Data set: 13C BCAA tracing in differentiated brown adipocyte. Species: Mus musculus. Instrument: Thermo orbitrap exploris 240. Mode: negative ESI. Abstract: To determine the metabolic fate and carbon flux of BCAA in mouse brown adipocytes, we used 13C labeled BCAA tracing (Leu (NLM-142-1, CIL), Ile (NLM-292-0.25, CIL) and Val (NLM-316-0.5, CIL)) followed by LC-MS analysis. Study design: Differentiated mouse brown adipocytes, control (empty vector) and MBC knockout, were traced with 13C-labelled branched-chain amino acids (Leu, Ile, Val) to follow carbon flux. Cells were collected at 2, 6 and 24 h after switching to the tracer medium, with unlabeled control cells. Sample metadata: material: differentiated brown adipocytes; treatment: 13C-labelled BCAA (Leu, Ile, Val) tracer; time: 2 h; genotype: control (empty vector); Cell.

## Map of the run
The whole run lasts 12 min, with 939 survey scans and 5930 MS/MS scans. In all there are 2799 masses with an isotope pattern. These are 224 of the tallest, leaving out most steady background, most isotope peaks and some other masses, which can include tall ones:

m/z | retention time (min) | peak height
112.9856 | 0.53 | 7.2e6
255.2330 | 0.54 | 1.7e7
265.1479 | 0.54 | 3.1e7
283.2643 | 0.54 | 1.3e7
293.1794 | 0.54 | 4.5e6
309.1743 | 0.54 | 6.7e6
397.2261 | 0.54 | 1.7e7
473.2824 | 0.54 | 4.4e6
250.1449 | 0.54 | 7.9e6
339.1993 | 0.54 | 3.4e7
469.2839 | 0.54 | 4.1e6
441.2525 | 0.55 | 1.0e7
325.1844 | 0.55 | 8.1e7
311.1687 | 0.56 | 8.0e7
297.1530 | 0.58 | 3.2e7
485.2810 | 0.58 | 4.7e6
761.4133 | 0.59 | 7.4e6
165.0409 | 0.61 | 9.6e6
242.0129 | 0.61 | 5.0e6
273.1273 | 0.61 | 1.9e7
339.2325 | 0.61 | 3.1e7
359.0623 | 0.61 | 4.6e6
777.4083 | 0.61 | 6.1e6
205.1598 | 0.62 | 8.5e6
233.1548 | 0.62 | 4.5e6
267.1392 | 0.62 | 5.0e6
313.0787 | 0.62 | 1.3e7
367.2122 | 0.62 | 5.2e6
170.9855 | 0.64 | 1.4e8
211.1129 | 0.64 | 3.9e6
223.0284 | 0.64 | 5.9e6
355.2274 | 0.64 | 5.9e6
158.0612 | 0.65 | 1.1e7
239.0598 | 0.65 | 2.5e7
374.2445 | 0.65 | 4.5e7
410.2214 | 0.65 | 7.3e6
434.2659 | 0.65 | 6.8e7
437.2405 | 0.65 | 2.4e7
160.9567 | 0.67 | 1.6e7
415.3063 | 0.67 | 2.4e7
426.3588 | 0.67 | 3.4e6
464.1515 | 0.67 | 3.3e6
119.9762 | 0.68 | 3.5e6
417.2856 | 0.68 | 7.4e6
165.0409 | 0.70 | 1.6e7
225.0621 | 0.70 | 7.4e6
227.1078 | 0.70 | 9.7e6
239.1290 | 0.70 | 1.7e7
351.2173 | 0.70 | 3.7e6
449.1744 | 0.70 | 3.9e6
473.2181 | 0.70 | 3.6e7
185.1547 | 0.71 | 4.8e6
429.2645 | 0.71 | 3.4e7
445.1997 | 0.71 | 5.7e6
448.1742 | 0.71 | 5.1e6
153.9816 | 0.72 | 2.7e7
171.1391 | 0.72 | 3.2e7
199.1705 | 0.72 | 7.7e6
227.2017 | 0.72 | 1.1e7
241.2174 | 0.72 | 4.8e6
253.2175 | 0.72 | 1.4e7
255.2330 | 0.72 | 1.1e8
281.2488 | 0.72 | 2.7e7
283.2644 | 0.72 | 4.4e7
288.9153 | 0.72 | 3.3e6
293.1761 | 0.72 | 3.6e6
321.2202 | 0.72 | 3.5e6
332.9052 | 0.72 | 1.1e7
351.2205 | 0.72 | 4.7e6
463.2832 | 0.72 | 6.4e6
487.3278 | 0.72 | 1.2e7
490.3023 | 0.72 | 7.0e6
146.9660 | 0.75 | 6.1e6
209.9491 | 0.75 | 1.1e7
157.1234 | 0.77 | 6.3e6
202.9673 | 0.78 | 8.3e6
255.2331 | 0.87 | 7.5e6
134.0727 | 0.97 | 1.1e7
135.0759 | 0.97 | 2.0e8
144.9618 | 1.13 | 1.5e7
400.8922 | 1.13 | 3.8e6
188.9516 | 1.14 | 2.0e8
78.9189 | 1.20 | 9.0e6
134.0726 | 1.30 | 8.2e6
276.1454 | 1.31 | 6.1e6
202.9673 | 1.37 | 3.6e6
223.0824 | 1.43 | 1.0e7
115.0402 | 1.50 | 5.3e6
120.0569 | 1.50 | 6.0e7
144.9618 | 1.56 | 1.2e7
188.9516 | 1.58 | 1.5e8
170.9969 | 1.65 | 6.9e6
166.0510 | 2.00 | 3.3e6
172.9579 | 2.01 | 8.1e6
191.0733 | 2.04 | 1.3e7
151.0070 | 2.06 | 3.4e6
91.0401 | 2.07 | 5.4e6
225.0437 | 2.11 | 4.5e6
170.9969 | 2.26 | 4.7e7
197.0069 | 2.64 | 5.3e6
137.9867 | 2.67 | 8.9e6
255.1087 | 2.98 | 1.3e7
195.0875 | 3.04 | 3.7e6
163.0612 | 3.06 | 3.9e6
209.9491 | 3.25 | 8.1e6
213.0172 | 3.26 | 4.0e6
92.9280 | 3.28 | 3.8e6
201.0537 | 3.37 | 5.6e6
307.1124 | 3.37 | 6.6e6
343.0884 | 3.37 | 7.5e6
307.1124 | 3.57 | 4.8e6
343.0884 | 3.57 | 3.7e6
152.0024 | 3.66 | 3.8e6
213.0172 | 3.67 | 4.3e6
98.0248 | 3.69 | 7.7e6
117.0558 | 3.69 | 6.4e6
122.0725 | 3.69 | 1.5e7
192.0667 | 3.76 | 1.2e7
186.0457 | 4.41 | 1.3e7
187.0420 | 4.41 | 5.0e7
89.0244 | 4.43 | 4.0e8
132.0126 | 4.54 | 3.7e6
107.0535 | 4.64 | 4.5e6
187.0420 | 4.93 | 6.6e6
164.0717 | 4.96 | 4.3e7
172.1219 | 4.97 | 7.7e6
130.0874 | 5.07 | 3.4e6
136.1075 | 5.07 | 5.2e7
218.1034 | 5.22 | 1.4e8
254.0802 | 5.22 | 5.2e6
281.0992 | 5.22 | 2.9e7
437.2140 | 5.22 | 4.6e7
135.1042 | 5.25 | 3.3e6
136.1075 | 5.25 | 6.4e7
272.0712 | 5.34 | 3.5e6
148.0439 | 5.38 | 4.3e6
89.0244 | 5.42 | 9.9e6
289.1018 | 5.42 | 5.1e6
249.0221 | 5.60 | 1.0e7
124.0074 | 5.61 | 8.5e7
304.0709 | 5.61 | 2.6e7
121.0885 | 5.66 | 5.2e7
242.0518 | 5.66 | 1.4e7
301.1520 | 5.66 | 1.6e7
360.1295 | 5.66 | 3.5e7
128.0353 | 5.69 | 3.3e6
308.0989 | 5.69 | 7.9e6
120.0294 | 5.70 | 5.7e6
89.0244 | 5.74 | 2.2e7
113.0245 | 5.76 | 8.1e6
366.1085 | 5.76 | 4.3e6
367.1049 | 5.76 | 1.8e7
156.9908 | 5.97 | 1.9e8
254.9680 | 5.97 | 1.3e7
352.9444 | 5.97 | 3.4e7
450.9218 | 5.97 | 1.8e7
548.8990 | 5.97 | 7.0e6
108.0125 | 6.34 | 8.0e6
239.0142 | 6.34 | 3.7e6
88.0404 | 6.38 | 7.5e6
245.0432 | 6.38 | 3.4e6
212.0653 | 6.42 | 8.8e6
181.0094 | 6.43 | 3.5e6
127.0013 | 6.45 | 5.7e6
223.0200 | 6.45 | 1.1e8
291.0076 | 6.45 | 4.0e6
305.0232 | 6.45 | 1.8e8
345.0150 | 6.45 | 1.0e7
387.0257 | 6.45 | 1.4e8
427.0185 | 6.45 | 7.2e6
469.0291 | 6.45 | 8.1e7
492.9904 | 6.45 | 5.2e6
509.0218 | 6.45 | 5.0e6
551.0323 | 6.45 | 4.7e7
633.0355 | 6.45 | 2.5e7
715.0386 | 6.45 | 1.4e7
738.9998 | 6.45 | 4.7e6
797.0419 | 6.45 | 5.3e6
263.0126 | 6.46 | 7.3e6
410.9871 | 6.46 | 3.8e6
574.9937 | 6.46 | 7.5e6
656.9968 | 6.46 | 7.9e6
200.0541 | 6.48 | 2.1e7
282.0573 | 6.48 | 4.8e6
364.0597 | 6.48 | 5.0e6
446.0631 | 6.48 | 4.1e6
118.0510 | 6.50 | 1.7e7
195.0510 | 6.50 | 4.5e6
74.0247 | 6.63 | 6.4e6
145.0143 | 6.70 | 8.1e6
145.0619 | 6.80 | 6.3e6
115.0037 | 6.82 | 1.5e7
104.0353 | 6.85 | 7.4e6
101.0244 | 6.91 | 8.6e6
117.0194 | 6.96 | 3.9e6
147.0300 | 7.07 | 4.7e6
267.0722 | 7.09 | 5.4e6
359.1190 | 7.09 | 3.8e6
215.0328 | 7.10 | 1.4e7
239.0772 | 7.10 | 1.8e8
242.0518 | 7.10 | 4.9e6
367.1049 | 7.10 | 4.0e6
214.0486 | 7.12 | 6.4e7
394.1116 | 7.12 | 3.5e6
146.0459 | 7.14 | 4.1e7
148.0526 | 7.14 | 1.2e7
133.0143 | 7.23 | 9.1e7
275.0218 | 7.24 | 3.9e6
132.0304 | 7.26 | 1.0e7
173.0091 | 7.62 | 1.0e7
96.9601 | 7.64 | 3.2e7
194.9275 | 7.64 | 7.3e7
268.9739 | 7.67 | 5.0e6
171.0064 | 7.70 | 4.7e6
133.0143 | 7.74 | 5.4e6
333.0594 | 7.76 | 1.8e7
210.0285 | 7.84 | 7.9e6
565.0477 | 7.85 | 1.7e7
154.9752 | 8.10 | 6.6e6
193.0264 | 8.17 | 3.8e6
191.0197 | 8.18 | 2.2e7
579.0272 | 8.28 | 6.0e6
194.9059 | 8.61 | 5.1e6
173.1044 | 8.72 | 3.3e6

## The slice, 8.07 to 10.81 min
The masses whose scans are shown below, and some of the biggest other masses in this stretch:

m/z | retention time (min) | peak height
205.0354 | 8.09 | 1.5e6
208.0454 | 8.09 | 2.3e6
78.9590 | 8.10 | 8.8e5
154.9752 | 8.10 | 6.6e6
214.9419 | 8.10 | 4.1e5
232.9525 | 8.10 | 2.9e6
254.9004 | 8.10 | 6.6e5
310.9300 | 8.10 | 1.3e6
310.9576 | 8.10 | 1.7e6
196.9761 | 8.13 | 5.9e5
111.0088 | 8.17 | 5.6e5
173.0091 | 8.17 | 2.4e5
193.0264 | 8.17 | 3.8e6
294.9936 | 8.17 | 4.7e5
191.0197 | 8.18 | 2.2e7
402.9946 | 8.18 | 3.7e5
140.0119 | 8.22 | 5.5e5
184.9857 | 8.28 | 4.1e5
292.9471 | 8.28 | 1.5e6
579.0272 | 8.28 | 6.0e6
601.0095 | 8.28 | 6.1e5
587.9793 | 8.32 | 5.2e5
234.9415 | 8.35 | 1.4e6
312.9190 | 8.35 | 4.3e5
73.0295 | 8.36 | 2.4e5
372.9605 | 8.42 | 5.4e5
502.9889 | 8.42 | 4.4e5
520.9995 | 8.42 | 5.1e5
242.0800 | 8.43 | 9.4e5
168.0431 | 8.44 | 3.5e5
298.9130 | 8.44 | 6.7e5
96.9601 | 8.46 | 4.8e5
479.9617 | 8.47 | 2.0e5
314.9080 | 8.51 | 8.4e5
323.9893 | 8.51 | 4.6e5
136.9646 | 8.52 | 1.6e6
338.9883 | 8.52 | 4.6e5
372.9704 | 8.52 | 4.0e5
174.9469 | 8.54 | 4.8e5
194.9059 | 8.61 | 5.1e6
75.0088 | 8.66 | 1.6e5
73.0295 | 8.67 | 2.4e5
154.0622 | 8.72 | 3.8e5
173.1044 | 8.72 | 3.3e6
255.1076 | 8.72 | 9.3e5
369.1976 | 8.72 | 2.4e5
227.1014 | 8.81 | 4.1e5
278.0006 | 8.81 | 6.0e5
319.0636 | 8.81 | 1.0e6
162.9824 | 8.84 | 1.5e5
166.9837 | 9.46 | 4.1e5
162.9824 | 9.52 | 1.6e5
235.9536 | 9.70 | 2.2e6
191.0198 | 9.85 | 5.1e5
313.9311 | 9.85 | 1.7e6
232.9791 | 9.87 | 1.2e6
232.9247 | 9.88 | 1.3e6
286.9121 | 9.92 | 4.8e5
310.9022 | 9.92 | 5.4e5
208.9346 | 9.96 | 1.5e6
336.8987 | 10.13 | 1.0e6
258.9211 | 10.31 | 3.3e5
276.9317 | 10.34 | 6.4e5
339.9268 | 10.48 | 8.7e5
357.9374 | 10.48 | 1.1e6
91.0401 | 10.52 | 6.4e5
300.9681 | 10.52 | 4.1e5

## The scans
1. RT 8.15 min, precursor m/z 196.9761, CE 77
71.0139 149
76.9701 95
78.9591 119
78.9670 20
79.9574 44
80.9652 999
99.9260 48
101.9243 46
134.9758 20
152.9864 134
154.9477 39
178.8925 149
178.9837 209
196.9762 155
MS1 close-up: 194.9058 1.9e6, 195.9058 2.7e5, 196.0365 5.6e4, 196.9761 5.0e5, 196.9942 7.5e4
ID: C4H5O7S-; most likely C4H6O7S as [M-H]-. No structure assigned.
Structure candidates for C4H6O7S [M-H]-, most likely first: 38% Sulfosuccinic acid, O=C(O)CC(C(=O)O)S(=O)(=O)O; 9% 2-(sulfomethyl)propanedioic acid, O=C(O)C(CS(=O)(=O)O)C(=O)O; 3% 2-hydroxy-3-oxo-2-sulfobutanoic acid, CC(=O)C(O)(C(=O)O)S(=O)(=O)O; 50% other
Fragment ions: 71.0139: C3H3O2-; 76.9701: CHO2S-; 80.9652: HO3S-; 152.9864: C3H5O5S- loss of CO2; 196.9762: C4H5O7S- precursor

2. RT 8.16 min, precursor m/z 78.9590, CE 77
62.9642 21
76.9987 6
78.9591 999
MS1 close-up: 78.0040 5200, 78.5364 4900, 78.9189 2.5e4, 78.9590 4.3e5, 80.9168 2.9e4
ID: Likely inorganic or metal-containing ion. This scan alone may not settle the call.

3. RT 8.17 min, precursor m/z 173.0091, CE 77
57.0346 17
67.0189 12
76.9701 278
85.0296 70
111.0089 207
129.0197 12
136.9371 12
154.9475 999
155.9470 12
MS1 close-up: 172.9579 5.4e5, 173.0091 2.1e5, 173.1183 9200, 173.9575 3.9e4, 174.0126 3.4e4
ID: Composition C6H5O6-; not identified further. Some main peaks are unassigned, so the spectrum may be mixed. The spectrum may be mixed.

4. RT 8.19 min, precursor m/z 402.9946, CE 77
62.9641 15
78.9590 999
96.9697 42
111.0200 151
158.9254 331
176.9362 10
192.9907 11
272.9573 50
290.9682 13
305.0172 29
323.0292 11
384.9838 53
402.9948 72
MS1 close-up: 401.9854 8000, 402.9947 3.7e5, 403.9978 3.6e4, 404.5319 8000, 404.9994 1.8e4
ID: [M-H]-, C9H14N2O12P2, OP(=O)(O)OP(=O)(O)OCC1OC(n2ccc(=O)[nH]c2=O)C(O)C1O, Uridine 5'-diphosphate [level 2]. Compound class: Nucleosides, nucleotides, and analogues / Pyrimidine nucleotides.
Fragment ions: 78.9590: O3P- metaphosphate; 96.9697: H2O4P- dihydrogen phosphate; 111.0200: C4H3N2O2- (piece *n1ccc(=O)[nH]c1=O); 272.9573: C5H7O9P2-; 290.9682: C5H9O10P2- (piece *C1OC(COP(=O)(O)OP(=O)(O)O)C(O)C1O); 305.0172: C9H10N2O8P- (piece *P(=O)(O)OCC1OC(n2ccc(=O)[nH]c2=O)C(O)C1O); 384.9838: C9H11N2O11P2- loss of H2O; 402.9948: C9H13N2O12P2- precursor

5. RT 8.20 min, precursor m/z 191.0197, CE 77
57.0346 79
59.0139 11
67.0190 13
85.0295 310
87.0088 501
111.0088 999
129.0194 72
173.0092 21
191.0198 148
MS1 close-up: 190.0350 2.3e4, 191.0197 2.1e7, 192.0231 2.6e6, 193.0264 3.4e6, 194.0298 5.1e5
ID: Citric acid, C6H8O7, [M-H]-, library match (level 2). SMILES O=C(O)CC(O)(CC(=O)O)C(=O)O. (Organic acids and derivatives > Carboxylic acids and derivatives).
Fragment ions: 57.0346: C3H5O-; 85.0295: C4H5O2-; 87.0088: C3H3O3-; 111.0088: C5H3O3- loss of CH4O4; 129.0194: C5H5O4- loss of CH2O3; 173.0092: C6H5O6- loss of H2O; 191.0198: C6H7O7- precursor

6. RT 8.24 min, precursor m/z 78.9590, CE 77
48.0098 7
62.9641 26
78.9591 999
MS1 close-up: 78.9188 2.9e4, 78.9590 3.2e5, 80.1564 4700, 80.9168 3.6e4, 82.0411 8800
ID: Likely inorganic or metal-containing ion. This scan alone may not settle the call.

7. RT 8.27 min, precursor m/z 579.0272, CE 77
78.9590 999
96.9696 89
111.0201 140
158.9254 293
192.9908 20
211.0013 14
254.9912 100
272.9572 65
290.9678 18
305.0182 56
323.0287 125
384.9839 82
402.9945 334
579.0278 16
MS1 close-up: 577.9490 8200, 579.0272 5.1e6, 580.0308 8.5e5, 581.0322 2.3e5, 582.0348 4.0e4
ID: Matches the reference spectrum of Uridine 5'-diphosphoglucuronic acid. Formula C15H22N2O18P2, ion [M-H]-, structure O=C(O)C1OC(OP(=O)(O)OP(=O)(O)OCC2OC(n3ccc(=O)[nH]c3=O)C(O)C2O)C(O)C(O)C1O. Isomers are not excluded.
Fragment ions: 78.9590: O3P-; 96.9696: H2O4P-; 111.0201: C4H3N2O2-; 192.9908: C5H6O6P-; 211.0013: C5H8O7P-; 254.9912: C6H8O9P-; 272.9572: C5H7O9P2-; 290.9678: C5H9O10P2-; 305.0182: C9H10N2O8P-; 323.0287: C9H12N2O9P-; 384.9839: C9H11N2O11P2-; 402.9945: C9H13N2O12P2-; 579.0278: C15H21N2O18P2- precursor

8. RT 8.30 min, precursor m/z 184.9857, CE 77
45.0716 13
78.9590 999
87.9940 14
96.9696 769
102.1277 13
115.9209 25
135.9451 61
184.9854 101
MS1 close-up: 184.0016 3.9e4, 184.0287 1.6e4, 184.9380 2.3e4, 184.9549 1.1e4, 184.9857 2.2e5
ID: Composition C3H6O7P-; not identified further.
Fragment ions: 78.9590: O3P-; 96.9696: H2O4P- loss of C3H4O3; 184.9854: C3H6O7P- precursor

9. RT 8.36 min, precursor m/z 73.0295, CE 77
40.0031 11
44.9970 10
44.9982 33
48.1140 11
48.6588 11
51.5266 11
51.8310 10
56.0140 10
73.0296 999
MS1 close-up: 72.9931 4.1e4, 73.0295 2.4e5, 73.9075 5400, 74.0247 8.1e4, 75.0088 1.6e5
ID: Composition C3H5O2-; not identified further.

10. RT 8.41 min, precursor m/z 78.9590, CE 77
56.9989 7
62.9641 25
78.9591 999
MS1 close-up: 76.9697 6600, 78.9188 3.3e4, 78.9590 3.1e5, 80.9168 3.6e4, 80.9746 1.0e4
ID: Likely inorganic or metal-containing ion. This scan alone may not settle the call.

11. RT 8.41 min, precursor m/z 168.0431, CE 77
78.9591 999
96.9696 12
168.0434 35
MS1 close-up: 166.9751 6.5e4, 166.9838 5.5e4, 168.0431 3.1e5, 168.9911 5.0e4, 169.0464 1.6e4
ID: C4H11NO4P-; most likely C4H12NO4P as [M-H]-. No structure assigned. Likely class: Organic phosphoric acids and derivatives.
Structure candidates for C4H12NO4P [M-H]-, most likely first: 46% Demanyl phosphate, CN(C)CCOP(=O)(O)O; 9% 2-(ethylamino)ethyl dihydrogen phosphate, CCNCCOP(=O)(O)O; 3% (2-amino-2-methylpropyl) dihydrogen phosphate, CC(C)(N)COP(=O)(O)O; 42% other
Fragment ions: 78.9591: O3P- loss of C4H11NO; 168.0434: C4H11NO4P- precursor

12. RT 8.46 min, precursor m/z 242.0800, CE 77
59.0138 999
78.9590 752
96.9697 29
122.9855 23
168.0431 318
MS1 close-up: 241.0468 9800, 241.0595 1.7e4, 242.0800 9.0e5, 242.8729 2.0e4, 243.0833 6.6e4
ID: Composition C7H17NO6P-; not identified further.
Fragment ions: 59.0138: C2H3O2-; 78.9590: O3P-; 168.0431: C4H11NO4P- loss of C3H6O2

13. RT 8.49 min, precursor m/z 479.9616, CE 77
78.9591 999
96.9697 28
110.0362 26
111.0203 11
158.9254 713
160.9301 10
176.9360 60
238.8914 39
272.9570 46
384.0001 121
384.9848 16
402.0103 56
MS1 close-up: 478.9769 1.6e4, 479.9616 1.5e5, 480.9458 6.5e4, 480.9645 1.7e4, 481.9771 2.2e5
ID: C9H13N3O14P3-; most likely C9H14N3O14P3 as [M-H]-. No structure assigned.
Structure candidates for C9H14N3O14P3 [M-H]-, most likely first: 15% Nc1ccn(C(C=O)OC(C=O)COP(=O)(O)OP(=O)(O)OP(=O)(O)O)c(=O)n1; 10% Nc1ccn(C2OC(COP(=O)(O)OP(=O)(O)OP(=O)(O)O)=C(O)C2O)c(=O)n1; 75% other
Fragment ions: 78.9591: O3P-; 272.9570: C5H7O9P2-; 384.0001: C9H12N3O10P2- loss of HO4P

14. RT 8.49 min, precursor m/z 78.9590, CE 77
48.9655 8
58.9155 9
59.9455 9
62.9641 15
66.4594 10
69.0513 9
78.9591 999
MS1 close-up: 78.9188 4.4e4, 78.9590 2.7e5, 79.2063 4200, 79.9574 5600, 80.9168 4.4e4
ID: Ion formula probably O3P-. Possibly formed in the source.

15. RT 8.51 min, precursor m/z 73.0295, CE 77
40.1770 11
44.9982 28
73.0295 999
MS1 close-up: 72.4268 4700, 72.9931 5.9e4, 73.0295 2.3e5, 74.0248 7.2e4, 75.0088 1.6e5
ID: Composition C3H5O2-; not identified further. This scan alone may not settle the call.
Structure candidates for C3H6O2 [M-H]-, most likely first: 9% propionate, CCC(=O)O; 4% Hydroxyacetone, CC(=O)CO; 87% other
Fragment ions: 44.9982: CHO2- loss of C2H4; 73.0295: C3H5O2- precursor

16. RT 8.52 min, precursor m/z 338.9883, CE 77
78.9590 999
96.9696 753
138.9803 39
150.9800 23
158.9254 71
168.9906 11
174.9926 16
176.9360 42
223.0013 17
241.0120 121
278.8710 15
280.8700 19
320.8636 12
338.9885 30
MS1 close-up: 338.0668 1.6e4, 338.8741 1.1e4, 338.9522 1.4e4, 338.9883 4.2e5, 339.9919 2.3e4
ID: C6H13O12P2-; most likely C6H14O12P2 as [M-H]-. No structure assigned.
Fragment ions: 78.9590: O3P-; 96.9696: H2O4P-; 241.0120: C6H10O8P- loss of H3PO4; 338.9885: C6H13O12P2- precursor

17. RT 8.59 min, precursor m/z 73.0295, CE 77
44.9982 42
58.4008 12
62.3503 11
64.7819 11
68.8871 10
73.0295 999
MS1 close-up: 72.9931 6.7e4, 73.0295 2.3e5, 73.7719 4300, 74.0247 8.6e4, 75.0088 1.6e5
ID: Composition C3H5O2-; not identified further. This scan alone may not settle the call.

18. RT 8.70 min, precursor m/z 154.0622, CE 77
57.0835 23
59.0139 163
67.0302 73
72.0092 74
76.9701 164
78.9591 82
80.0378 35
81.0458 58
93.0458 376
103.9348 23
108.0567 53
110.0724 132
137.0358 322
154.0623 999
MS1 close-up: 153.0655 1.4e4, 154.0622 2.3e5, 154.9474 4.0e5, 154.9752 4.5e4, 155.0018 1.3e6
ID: Composition C6H8N3O2-; not identified further. Likely class: Carboxylic acids and derivatives.
Fragment ions: 59.0139: C2H3O2- loss of C4H5N3; 67.0302: C3H3N2- loss of C3H5NO2; 72.0092: C2H2NO2- loss of C4H6N2; 81.0458: C4H5N2- loss of C2H3NO2; 93.0458: C5H5N2- loss of CH3NO2; 108.0567: C5H6N3- loss of CH2O2; 110.0724: C5H8N3- loss of CO2; 137.0358: C6H5N2O2- loss of NH3; 154.0623: C6H8N3O2- precursor

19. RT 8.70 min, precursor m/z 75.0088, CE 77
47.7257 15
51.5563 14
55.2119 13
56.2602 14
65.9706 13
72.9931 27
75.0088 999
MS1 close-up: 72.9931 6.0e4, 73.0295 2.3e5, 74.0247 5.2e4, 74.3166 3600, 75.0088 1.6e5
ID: Composition C2H3O3-; not identified further. This scan alone may not settle the call.

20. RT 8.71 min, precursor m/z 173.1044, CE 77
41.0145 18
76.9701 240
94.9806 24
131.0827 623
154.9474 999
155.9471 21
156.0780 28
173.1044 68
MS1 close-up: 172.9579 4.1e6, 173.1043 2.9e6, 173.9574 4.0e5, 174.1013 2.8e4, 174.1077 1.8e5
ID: Likely Arginine, NC(N)=NCCCC(N)C(=O)O (C6H14N4O2, [M-H]-). Some main peaks are unassigned, so the spectrum may be mixed. The spectrum may be mixed.

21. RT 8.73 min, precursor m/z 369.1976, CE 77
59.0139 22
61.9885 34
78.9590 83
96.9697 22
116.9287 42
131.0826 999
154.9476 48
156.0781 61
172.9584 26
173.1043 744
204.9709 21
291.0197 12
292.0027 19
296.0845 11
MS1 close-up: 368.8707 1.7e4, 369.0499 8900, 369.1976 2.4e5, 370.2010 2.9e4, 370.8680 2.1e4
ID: Elutes with scan 20, and the two masses fit one molecule, C6H14N4O2, as [M-H]- there and [2M+Na-2H]- here. The ion is then C12H26N8NaO4-.
Fragment ions: 131.0826: C5H11N2O2-; 156.0781: C6H10N3O2-; 173.1043: C6H13N4O2-

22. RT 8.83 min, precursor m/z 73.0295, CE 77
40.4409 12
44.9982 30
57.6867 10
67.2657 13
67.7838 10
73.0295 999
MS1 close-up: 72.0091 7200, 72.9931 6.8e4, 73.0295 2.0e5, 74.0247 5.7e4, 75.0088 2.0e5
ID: Composition C3H5O2-; not identified further. This scan alone may not settle the call.

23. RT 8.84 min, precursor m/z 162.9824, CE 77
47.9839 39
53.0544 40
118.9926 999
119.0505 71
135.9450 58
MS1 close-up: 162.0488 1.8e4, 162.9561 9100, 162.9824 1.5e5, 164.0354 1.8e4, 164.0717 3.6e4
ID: Best structure, with high confidence: PFPrA, O=C(O)C(F)(F)C(F)(F)F (C3HF5O2, [M-H]-).
Structure candidates for C3HF5O2 [M-H]-, most likely first: 94% PFPrA, O=C(O)C(F)(F)C(F)(F)F; 6% other
Fragment ions: 118.9926: C2F5- loss of CO2

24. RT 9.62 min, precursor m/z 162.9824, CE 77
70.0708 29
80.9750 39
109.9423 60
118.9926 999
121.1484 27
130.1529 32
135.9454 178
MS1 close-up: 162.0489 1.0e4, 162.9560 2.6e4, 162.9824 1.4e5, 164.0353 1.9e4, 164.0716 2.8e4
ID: Best structure, with high confidence: PFPrA, O=C(O)C(F)(F)C(F)(F)F (C3HF5O2, [M-H]-).
Structure candidates for C3HF5O2 [M-H]-, most likely first: 92% PFPrA, O=C(O)C(F)(F)C(F)(F)F; 8% other
Fragment ions: 118.9926: C2F5- loss of CO2

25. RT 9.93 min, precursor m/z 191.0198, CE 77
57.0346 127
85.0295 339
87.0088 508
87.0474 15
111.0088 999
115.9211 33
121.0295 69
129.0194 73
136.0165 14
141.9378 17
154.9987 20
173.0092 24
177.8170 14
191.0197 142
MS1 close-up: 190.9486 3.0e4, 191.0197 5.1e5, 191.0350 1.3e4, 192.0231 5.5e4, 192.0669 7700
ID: [M-H]-, C6H8O7, C(=O)(O)CC(O)(CC(=O)O)C(=O)O, Citric acid [level 2]. Compound class: Organic acids and derivatives > Carboxylic acids and derivatives.
Fragment ions: 57.0346: C3H5O-; 85.0295: C4H5O2-; 87.0088: C3H3O3-; 111.0088: C5H3O3- loss of CH4O4; 129.0194: C5H5O4- loss of CH2O3; 173.0092: C6H5O6- loss of H2O; 191.0197: C6H7O7- precursor

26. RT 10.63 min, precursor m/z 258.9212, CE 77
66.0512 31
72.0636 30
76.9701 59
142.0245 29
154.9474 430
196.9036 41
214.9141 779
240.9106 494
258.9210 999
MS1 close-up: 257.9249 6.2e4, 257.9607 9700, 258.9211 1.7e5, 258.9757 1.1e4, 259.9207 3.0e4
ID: Likely inorganic or metal-containing ion.

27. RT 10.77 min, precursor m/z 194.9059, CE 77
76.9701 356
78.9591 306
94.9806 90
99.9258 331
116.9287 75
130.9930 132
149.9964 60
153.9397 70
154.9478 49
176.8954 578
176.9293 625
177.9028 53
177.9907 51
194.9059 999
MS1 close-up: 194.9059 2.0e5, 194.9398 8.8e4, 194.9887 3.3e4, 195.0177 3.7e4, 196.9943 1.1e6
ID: Likely inorganic or metal-containing ion. The spectrum may be mixed.

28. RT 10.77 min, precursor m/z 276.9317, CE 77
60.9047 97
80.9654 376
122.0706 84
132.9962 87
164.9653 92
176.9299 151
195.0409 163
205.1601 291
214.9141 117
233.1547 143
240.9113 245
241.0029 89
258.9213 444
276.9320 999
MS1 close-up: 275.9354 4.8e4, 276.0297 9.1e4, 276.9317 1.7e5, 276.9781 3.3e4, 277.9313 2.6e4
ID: Likely inorganic or metal-containing ion.

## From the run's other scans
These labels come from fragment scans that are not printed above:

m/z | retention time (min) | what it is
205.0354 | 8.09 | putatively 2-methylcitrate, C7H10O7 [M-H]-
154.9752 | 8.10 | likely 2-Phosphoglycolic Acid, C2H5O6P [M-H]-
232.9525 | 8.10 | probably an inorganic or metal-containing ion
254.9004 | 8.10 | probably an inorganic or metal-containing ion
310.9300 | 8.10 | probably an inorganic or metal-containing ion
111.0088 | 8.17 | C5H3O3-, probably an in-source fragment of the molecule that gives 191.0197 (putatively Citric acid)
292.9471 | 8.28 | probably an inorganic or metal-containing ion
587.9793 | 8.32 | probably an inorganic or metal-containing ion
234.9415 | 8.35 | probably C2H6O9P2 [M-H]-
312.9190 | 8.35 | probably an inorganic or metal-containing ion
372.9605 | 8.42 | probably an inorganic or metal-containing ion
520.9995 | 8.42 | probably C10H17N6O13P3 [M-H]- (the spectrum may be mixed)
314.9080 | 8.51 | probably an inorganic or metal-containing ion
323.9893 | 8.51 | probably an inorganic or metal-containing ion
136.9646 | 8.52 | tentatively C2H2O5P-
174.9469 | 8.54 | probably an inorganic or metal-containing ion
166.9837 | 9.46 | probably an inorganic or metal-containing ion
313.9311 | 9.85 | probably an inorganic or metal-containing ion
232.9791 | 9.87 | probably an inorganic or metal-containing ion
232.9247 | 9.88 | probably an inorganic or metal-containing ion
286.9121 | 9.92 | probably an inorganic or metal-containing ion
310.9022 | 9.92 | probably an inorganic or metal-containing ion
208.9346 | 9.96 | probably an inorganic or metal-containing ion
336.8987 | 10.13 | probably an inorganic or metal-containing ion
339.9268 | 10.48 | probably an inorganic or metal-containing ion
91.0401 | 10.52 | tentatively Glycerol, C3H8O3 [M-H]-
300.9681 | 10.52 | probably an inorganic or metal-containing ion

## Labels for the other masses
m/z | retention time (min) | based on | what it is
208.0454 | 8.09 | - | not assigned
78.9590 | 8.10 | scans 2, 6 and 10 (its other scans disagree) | probably an inorganic or metal-containing ion
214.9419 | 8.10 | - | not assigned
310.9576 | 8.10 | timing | probably [2M-H]- of the molecule that gives 154.9752 (likely 2-Phosphoglycolic Acid)
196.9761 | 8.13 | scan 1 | probably C4H6O7S [M-H]-
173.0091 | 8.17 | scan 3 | probably C6H5O6- (the spectrum may be mixed)
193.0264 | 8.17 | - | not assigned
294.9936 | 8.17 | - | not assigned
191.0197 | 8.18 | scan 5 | putatively Citric acid, C6H8O7 [M-H]-
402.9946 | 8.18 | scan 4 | putatively Uridine 5'-diphosphate, C9H14N2O12P2 [M-H]-
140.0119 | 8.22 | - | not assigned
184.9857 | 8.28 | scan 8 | C3H6O7P-
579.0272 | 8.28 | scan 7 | putatively Uridine 5'-diphosphoglucuronic acid or an isomer, C15H22N2O18P2 [M-H]-
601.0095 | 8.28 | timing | probably [M+Na-2H]- of the molecule that gives 579.0272 (putatively Uridine 5'-diphosphoglucuronic acid or an isomer)
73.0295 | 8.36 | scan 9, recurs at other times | probably C3H5O2- (perhaps background, or a peak's tail)
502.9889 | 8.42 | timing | probably [M-H-H2O]- of the molecule that gives 520.9995 (C10H17N6O13P3)
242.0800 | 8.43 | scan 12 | C7H17NO6P-
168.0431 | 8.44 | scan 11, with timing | C4H11NO4P-, probably an in-source fragment of the molecule that gives 242.0800 (C7H17NO6P-)
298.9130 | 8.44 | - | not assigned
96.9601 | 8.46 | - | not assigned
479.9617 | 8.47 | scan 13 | probably C9H14N3O14P3 [M-H]-
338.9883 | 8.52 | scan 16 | probably C6H14O12P2 [M-H]-
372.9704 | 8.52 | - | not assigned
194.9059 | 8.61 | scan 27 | probably an inorganic or metal-containing ion
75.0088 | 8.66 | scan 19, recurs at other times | probably C2H3O3- (perhaps background, or a peak's tail)
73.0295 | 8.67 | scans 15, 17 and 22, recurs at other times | probably C3H5O2- (perhaps background, or a peak's tail)
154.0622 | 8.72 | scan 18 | C6H8N3O2-
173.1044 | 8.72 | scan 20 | likely Arginine, C6H14N4O2 [M-H]- (the spectrum may be mixed)
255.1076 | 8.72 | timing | probably [M-H+CH3COONa]- of the molecule that gives 173.1044 (likely Arginine)
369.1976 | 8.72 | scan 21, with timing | probably [2M+Na-2H]- of the molecule that gives 173.1044 (likely Arginine)
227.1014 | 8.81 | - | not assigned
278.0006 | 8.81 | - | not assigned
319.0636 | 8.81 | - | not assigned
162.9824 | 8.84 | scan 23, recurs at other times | PFPrA, C3HF5O2 [M-H]- (perhaps background, or a peak's tail)
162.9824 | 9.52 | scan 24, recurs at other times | PFPrA, C3HF5O2 [M-H]- (perhaps background, or a peak's tail)
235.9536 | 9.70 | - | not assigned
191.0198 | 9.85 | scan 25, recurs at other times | putatively Citric acid, C6H8O7 [M-H]- (perhaps background, or a peak's tail)
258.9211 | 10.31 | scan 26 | probably an inorganic or metal-containing ion
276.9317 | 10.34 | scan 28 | probably an inorganic or metal-containing ion
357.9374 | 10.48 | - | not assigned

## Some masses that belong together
- At 8.10 min, 2 masses probably come from one molecule, likely 2-Phosphoglycolic Acid (C2H5O6P): 154.9752 [M-H]- and 310.9576 [2M-H]-.
- At 8.18 min, 2 masses probably come from one molecule, putatively Citric acid (C6H8O7): 191.0197 [M-H]- and 111.0088 fragment.
- At 8.28 min, 2 masses probably come from one molecule, putatively Uridine 5'-diphosphoglucuronic acid or an isomer (C15H22N2O18P2): 579.0272 [M-H]- and 601.0095 [M+Na-2H]-.
- At 8.42 min, 2 masses probably come from one molecule, C10H17N6O13P3: 520.9995 [M-H]- and 502.9889 [M-H-H2O]-.
- At 8.72 min, 3 masses probably come from one molecule, likely Arginine (C6H14N4O2): 173.1044 [M-H]-, 255.1076 [M-H+CH3COONa]- and 369.1976 [2M+Na-2H]-.